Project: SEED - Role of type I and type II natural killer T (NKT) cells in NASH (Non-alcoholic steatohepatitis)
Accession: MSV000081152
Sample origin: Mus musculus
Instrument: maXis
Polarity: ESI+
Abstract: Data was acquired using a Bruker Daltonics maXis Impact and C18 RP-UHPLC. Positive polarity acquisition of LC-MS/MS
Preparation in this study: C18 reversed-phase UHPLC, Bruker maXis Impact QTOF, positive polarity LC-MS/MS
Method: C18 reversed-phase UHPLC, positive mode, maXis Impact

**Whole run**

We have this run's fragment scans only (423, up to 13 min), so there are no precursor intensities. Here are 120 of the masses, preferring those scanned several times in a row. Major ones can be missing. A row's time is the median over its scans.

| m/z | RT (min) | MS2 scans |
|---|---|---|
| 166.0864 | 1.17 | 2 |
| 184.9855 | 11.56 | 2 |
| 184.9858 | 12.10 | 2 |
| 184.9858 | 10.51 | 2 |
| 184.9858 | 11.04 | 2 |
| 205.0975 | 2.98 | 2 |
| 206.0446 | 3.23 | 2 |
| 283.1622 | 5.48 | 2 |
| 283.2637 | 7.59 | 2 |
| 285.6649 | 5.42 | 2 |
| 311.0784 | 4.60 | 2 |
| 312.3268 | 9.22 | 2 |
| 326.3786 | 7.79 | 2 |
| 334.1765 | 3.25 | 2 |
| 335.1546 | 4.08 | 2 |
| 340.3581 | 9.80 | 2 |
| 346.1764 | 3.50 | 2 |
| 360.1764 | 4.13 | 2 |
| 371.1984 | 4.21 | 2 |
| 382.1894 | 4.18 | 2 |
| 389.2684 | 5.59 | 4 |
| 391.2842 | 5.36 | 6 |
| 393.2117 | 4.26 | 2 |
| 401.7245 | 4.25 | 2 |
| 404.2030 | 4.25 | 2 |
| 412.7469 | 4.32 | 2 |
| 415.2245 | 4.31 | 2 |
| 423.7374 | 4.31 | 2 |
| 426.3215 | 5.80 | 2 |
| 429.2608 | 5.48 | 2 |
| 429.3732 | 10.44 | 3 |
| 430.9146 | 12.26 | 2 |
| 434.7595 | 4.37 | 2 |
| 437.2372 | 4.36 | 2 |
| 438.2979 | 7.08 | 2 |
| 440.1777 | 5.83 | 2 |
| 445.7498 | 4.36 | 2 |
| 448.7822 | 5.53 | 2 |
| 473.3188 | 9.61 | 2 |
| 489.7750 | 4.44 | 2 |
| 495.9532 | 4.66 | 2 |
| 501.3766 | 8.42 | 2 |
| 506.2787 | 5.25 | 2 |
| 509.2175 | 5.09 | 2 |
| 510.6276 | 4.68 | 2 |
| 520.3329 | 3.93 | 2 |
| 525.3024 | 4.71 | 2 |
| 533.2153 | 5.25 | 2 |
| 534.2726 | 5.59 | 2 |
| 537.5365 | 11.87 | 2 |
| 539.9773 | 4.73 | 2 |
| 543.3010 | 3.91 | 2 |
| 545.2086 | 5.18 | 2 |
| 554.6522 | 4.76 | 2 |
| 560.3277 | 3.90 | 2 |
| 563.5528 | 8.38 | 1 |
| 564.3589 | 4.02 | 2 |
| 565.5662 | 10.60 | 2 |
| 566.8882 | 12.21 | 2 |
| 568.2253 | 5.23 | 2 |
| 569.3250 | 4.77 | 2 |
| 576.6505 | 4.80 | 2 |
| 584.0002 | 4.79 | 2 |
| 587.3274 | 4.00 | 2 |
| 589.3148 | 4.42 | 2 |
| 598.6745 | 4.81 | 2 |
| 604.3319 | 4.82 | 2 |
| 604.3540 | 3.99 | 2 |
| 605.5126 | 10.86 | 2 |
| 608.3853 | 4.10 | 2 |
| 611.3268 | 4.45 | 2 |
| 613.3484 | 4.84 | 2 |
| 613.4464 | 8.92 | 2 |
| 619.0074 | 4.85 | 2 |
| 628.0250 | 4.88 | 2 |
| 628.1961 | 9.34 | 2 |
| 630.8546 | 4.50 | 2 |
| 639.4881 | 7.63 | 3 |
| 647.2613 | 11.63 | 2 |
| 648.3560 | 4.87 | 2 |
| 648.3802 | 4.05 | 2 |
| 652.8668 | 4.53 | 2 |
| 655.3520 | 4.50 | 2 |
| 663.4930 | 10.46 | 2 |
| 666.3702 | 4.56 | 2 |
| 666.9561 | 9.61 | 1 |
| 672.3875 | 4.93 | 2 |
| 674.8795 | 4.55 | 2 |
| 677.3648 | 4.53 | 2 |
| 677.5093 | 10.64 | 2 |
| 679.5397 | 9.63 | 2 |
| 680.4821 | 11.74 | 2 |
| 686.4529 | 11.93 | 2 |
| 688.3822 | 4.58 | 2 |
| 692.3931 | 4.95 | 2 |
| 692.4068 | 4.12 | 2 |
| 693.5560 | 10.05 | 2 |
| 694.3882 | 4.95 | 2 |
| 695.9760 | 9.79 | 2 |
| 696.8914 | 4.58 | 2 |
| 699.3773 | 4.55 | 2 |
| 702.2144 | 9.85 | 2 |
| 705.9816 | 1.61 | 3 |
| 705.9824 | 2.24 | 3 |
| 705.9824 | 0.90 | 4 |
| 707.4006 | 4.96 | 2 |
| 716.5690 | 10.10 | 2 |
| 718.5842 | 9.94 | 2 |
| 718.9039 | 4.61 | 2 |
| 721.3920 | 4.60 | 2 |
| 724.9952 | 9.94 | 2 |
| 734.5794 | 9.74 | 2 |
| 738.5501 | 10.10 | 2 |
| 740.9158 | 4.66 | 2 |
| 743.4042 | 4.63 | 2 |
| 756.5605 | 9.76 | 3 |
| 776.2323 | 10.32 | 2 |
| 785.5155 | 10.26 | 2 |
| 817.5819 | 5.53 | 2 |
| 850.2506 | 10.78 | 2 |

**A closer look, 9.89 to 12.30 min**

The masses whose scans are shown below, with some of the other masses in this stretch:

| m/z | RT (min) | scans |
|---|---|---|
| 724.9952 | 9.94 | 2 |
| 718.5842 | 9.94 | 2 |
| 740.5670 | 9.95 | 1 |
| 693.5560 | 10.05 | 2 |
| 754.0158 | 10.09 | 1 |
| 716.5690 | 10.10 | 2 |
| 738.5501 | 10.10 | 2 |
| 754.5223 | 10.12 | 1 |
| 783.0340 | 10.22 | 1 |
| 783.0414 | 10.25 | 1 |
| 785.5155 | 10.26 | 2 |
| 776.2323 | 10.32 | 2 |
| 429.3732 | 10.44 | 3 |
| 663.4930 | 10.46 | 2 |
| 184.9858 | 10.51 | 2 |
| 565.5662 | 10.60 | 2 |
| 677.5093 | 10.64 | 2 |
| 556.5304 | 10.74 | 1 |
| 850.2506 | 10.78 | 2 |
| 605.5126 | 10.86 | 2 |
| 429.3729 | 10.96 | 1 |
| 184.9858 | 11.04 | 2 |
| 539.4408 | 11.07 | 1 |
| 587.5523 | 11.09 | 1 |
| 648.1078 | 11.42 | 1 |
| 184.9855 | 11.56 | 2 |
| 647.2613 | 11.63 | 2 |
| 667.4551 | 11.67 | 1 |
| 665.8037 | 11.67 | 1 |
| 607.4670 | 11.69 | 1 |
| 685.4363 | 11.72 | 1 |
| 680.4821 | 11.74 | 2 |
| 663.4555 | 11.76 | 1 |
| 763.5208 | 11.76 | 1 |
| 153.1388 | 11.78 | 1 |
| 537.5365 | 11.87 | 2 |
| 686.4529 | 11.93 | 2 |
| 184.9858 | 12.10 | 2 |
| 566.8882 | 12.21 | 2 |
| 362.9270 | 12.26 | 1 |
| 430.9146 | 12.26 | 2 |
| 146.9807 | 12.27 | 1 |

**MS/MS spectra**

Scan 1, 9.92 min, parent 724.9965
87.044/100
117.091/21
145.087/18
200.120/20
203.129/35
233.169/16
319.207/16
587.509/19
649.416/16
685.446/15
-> Low-mass fragments fit 117.091 C6H13O2+, 87.044 C4H7O2+. Formula: undetermined. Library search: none.

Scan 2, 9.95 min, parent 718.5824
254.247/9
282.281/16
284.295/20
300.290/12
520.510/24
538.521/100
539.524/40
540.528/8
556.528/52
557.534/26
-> Likely formula C40H79NO9 ([M+H]+, ion C40H80NO9+). Class: Fatty Acyls.
Peak assignments:
254.247: C16H32NO+
284.295: C18H38NO+
300.290: C18H38NO2+
520.510: C34H66NO2+ (C6H14O7 lost)
538.521: C34H68NO3+ (C6H12O6 lost)

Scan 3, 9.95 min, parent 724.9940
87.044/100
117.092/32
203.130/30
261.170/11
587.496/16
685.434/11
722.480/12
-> Low-mass fragments fit 117.092 C6H13O2+, 87.044 C4H7O2+. Formula: undetermined. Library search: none.

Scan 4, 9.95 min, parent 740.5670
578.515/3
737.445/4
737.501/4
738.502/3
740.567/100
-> Appears at about the same time as scan 2, and together they fit one molecule, C40H79NO9, as [M+H]+ there and [M+Na]+ here. That would make the ion C40H79NNaO9+.

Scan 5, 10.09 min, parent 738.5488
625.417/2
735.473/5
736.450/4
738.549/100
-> Composition C40H77NNaO9+; not identified further. This ion alone may not settle the call.

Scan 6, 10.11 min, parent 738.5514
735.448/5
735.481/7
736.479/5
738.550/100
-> Composition C40H77NNaO9+; not identified further. This ion alone may not settle the call.

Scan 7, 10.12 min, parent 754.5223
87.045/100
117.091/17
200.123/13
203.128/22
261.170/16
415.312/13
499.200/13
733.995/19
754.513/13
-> Likely the lipid HexCer 34:1;O3 (C40H77NO9, [M+K]+). This ion alone may not settle the call.
Peak assignments:
87.045: C4H7O2+
117.091: C6H13O2+
203.128: C10H19O4+
261.170: C13H25O5+

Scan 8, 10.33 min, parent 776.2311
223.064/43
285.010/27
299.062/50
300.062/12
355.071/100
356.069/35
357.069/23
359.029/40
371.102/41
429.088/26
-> Reads as siloxane background ion.

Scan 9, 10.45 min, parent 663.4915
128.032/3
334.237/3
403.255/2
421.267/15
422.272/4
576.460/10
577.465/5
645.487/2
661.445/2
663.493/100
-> Tentatively Topostin D (D640), CCCCCCCCCCCCCC(CC(=O)NCC(=O)NC(CO)C(=O)O)OC(=O)CCCCCCCCCCCC(C)C or a related isomer (C36H68N2O7, [M+Na]+).
Peak assignments:
128.032: C3H7NNaO3+
334.237: C20H32NO3+
421.267: C21H38N2NaO5+
576.460: C33H63NNaO5+ (C3H5NO2 lost)
663.493: C36H68N2NaO7+ precursor

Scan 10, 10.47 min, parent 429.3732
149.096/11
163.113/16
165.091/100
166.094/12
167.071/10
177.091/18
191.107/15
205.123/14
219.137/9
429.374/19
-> Likely formula C29H48O2 ([M+H]+, ion C29H49O2+).
Peak assignments:
149.096: C10H13O+
163.113: C11H15O+
165.091: C10H13O2+
177.091: C11H13O2+
191.107: C12H15O2+
205.123: C13H17O2+
219.137: C14H19O2+
429.374: C29H49O2+ precursor

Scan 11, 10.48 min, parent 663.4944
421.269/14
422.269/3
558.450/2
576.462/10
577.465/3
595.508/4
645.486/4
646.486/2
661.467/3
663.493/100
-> Likely formula C36H68N2O7 ([M+Na]+, ion C36H68N2NaO7+). A better scan would help confirm this.
Peak assignments:
421.269: C21H38N2NaO5+
558.450: C33H61NNaO4+ (C3H7NO3 lost)
663.493: C36H68N2NaO7+ precursor
Chance of each structure for C36H68N2O7 [M+Na]+:
CC(C)CCCCCCCCCCCC(=O)OC(CCCCCCCCCCC(C)C)CC(=O)NCC(=O)NC(CO)C(=O)O 0.20
Topostin D (D640), CCCCCCCCCCCCCC(CC(=O)NCC(=O)NC(CO)C(=O)O)OC(=O)CCCCCCCCCCCC(C)C 0.04
CC(C)CCCCCCCCCCCC(CC(=O)NCC(=O)NC(CO)C(=O)O)OC(=O)CCCCCCCCCCC(C)C (in silico) 0.04
CCCCCCCCCCCCCC(=O)OC(CCCCCCCC)CCCCCCCC(=O)NCC(=O)NC(CO)C(=O)O 0.03
NAGlySer 15:0/16:0, CCCCCCCCCCCCCCC(=O)OC(CCCCCCCC)CCCCCCC(=O)NCC(=O)NC(CO)C(=O)O 0.03
other 0.66

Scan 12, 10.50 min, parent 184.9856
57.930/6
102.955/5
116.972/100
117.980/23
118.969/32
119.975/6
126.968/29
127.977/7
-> Reads as inorganic or metal-containing ion.

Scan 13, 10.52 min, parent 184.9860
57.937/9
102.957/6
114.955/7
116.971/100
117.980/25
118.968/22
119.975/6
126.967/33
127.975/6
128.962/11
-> Reads as inorganic or metal-containing ion.

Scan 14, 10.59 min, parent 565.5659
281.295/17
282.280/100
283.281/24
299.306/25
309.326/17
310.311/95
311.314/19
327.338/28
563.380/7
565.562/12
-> [M+H]+ of C36H72N2O2; probably N-[2-(hexadecanoylamino)ethyl]octadecanamide, CCCCCCCCCCCCCCCCCC(=O)NCCNC(=O)CCCCCCCCCCCCCCC or a near isomer.
Peak assignments:
281.295: C18H37N2+
282.280: C18H36NO+
299.306: C18H39N2O+
310.311: C20H40NO+
327.338: C20H43N2O+
565.562: C36H73N2O2+ precursor

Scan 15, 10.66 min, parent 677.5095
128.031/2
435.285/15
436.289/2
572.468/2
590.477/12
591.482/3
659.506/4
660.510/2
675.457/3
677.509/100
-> Likely formula C37H70N2O7 ([M+Na]+, ion C37H70N2NaO7+).

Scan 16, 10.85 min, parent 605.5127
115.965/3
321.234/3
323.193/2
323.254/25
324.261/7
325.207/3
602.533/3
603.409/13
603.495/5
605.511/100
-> Composition C36H70NaO5+; not identified further. This ion alone may not settle the call.

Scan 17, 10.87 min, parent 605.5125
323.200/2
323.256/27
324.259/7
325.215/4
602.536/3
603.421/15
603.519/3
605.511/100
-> Likely formula C36H70O5 ([M+Na]+, ion C36H70NaO5+). Class: Fatty Acyls. This ion alone may not settle the call.
Peak assignments:
323.256: C18H36NaO3+
605.511: C36H70NaO5+ precursor

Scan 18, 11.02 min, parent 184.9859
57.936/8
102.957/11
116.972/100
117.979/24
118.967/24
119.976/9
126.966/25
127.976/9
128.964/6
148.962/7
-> Reads as inorganic or metal-containing ion.

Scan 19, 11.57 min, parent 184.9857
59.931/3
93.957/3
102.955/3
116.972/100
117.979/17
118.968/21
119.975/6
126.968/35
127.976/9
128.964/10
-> Reads as inorganic or metal-containing ion.

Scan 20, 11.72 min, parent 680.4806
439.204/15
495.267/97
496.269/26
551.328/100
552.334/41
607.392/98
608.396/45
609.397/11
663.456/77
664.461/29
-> Likely Tris(2,4-di-tert-butylphenyl)phosphate, CC(C)(C)c1ccc(OP(=O)(Oc2ccc(C(C)(C)C)cc2C(C)(C)C)Oc2ccc(C(C)(C)C)cc2C(C)(C)C)c(C(C)(C)C)c1 (C42H63O4P, [M+NH4]+).
Peak assignments:
439.204: C26H32O4P+
495.267: C30H40O4P+ (C12H27N lost)
551.328: C34H48O4P+ (C8H19N lost)
607.392: C38H56O4P+ (C4H11N lost)
663.456: C42H64O4P+ (NH3 lost)
Chance of each structure for C42H63O4P [M+NH4]+:
Tris(2,4-di-tert-butylphenyl)phosphate, CC(C)(C)c1ccc(OP(=O)(Oc2ccc(C(C)(C)C)cc2C(C)(C)C)Oc2ccc(C(C)(C)C)cc2C(C)(C)C)c(C(C)(C)C)c1 0.80
other 0.20

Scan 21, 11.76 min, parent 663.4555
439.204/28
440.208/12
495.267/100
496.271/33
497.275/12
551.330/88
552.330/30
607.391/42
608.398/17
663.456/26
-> Appears at about the same time as scan 20, and together they fit one molecule, C42H63O4P, as [M+NH4]+ there and [M+H]+ here. [M+H]+ of Tris(2,4-di-tert-butylphenyl)phosphate (C42H63O4P); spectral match. O=P(Oc1ccc(C(C)(C)C)cc1C(C)(C)C)(Oc1ccc(C(C)(C)C)cc1C(C)(C)C)Oc1ccc(C(C)(C)C)cc1C(C)(C)C.
Peak assignments:
439.204: C26H32O4P+
495.267: C30H40O4P+ (C12H24 lost)
551.330: C34H48O4P+ (C8H16 lost)
607.391: C38H56O4P+ (C4H8 lost)
608.398: C38H57O4P+•
663.456: C42H64O4P+ precursor

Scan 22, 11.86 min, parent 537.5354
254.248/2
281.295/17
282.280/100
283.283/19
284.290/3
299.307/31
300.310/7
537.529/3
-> Tentatively N-[2-(hexadecanoylamino)ethyl]hexadecanamide, CCCCCCCCCCCCCCCC(=O)NCCNC(=O)CCCCCCCCCCCCCCC or a related isomer (C34H68N2O2, [M+H]+).
Peak assignments:
281.295: C18H37N2+
282.280: C18H36NO+
299.307: C18H39N2O+

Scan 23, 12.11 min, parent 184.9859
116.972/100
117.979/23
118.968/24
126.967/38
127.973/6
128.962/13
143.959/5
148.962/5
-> Reads as inorganic or metal-containing ion.

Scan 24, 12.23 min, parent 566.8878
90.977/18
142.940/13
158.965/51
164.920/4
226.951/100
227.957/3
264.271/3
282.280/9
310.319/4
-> Reads as salt cluster ion.

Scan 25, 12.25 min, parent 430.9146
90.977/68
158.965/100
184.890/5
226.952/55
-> Reads as salt cluster ion.

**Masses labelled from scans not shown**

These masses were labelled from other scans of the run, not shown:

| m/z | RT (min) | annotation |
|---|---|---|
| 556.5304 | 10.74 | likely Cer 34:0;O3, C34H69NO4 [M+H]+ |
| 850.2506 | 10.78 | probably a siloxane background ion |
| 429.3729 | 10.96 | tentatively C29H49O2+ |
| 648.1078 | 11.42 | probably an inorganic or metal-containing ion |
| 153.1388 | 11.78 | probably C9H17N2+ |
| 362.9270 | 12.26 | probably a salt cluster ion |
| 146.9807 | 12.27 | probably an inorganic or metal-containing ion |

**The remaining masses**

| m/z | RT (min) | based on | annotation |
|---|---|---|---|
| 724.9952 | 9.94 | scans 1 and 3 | unlabelled |
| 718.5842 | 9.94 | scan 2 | probably C40H79NO9 [M+H]+ |
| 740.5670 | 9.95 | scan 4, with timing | probably [M+Na]+ of the molecule that gives 718.5842 (C40H79NO9) |
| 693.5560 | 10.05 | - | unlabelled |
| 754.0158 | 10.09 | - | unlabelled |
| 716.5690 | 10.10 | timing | probably [M+H]+ of the molecule that gives 754.5223 (likely HexCer 34:1;O3) |
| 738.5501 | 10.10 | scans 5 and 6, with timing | probably [M+Na]+ of the molecule that gives 754.5223 (likely HexCer 34:1;O3) |
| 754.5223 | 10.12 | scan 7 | likely HexCer 34:1;O3, C40H77NO9 [M+K]+ |
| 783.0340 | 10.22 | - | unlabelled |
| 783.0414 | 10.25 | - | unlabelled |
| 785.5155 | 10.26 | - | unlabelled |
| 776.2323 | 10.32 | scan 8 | probably a siloxane background ion |
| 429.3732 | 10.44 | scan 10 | probably C29H48O2 [M+H]+ |
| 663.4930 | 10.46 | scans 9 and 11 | tentatively Topostin D (D640) or an isomer, C36H68N2O7 [M+Na]+ |
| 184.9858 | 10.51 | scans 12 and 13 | probably an inorganic or metal-containing ion |
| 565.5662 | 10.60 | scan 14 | likely N-[2-(hexadecanoylamino)ethyl]octadecanamide or an isomer, C36H72N2O2 [M+H]+, usually a lab contaminant |
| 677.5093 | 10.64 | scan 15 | probably C37H70N2O7 [M+Na]+ |
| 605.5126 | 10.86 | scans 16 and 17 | probably C36H70O5 [M+Na]+ |
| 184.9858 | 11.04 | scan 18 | probably an inorganic or metal-containing ion |
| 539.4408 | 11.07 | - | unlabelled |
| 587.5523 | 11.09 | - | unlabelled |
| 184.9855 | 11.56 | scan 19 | probably an inorganic or metal-containing ion |
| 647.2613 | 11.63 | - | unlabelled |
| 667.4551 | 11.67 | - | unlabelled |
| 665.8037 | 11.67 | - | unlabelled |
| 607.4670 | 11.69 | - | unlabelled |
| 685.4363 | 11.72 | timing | probably [M+Na]+ of the molecule that gives 663.4555 (putatively Tris(2,4-di-tert-butylphenyl)phosphate), usually a lab contaminant |
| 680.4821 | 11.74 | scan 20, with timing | probably [M+NH4]+ of the molecule that gives 663.4555 (putatively Tris(2,4-di-tert-butylphenyl)phosphate), usually a lab contaminant |
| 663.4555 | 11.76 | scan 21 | putatively Tris(2,4-di-tert-butylphenyl)phosphate, C42H63O4P [M+H]+, usually a lab contaminant |
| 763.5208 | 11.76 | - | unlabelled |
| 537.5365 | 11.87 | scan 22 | tentatively N-[2-(hexadecanoylamino)ethyl]hexadecanamide or an isomer, C34H68N2O2 [M+H]+, usually a lab contaminant |
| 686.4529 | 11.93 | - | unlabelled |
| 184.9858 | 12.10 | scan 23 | probably an inorganic or metal-containing ion |
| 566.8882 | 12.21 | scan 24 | probably a salt cluster ion |
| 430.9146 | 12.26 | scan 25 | probably a salt cluster ion |

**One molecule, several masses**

- At 9.94 min, 2 masses probably come from one molecule, C40H79NO9: 718.5842 [M+H]+ and 740.5670 [M+Na]+.
- At 10.12 min, 3 masses probably come from one molecule, likely HexCer 34:1;O3 (C40H77NO9): 754.5223 [M+K]+, 716.5690 [M+H]+ and 738.5501 [M+Na]+.
- At 11.76 min, 3 masses probably come from one molecule, putatively Tris(2,4-di-tert-butylphenyl)phosphate (C42H63O4P), usually a lab contaminant: 663.4555 [M+H]+, 685.4363 [M+Na]+ and 680.4821 [M+NH4]+.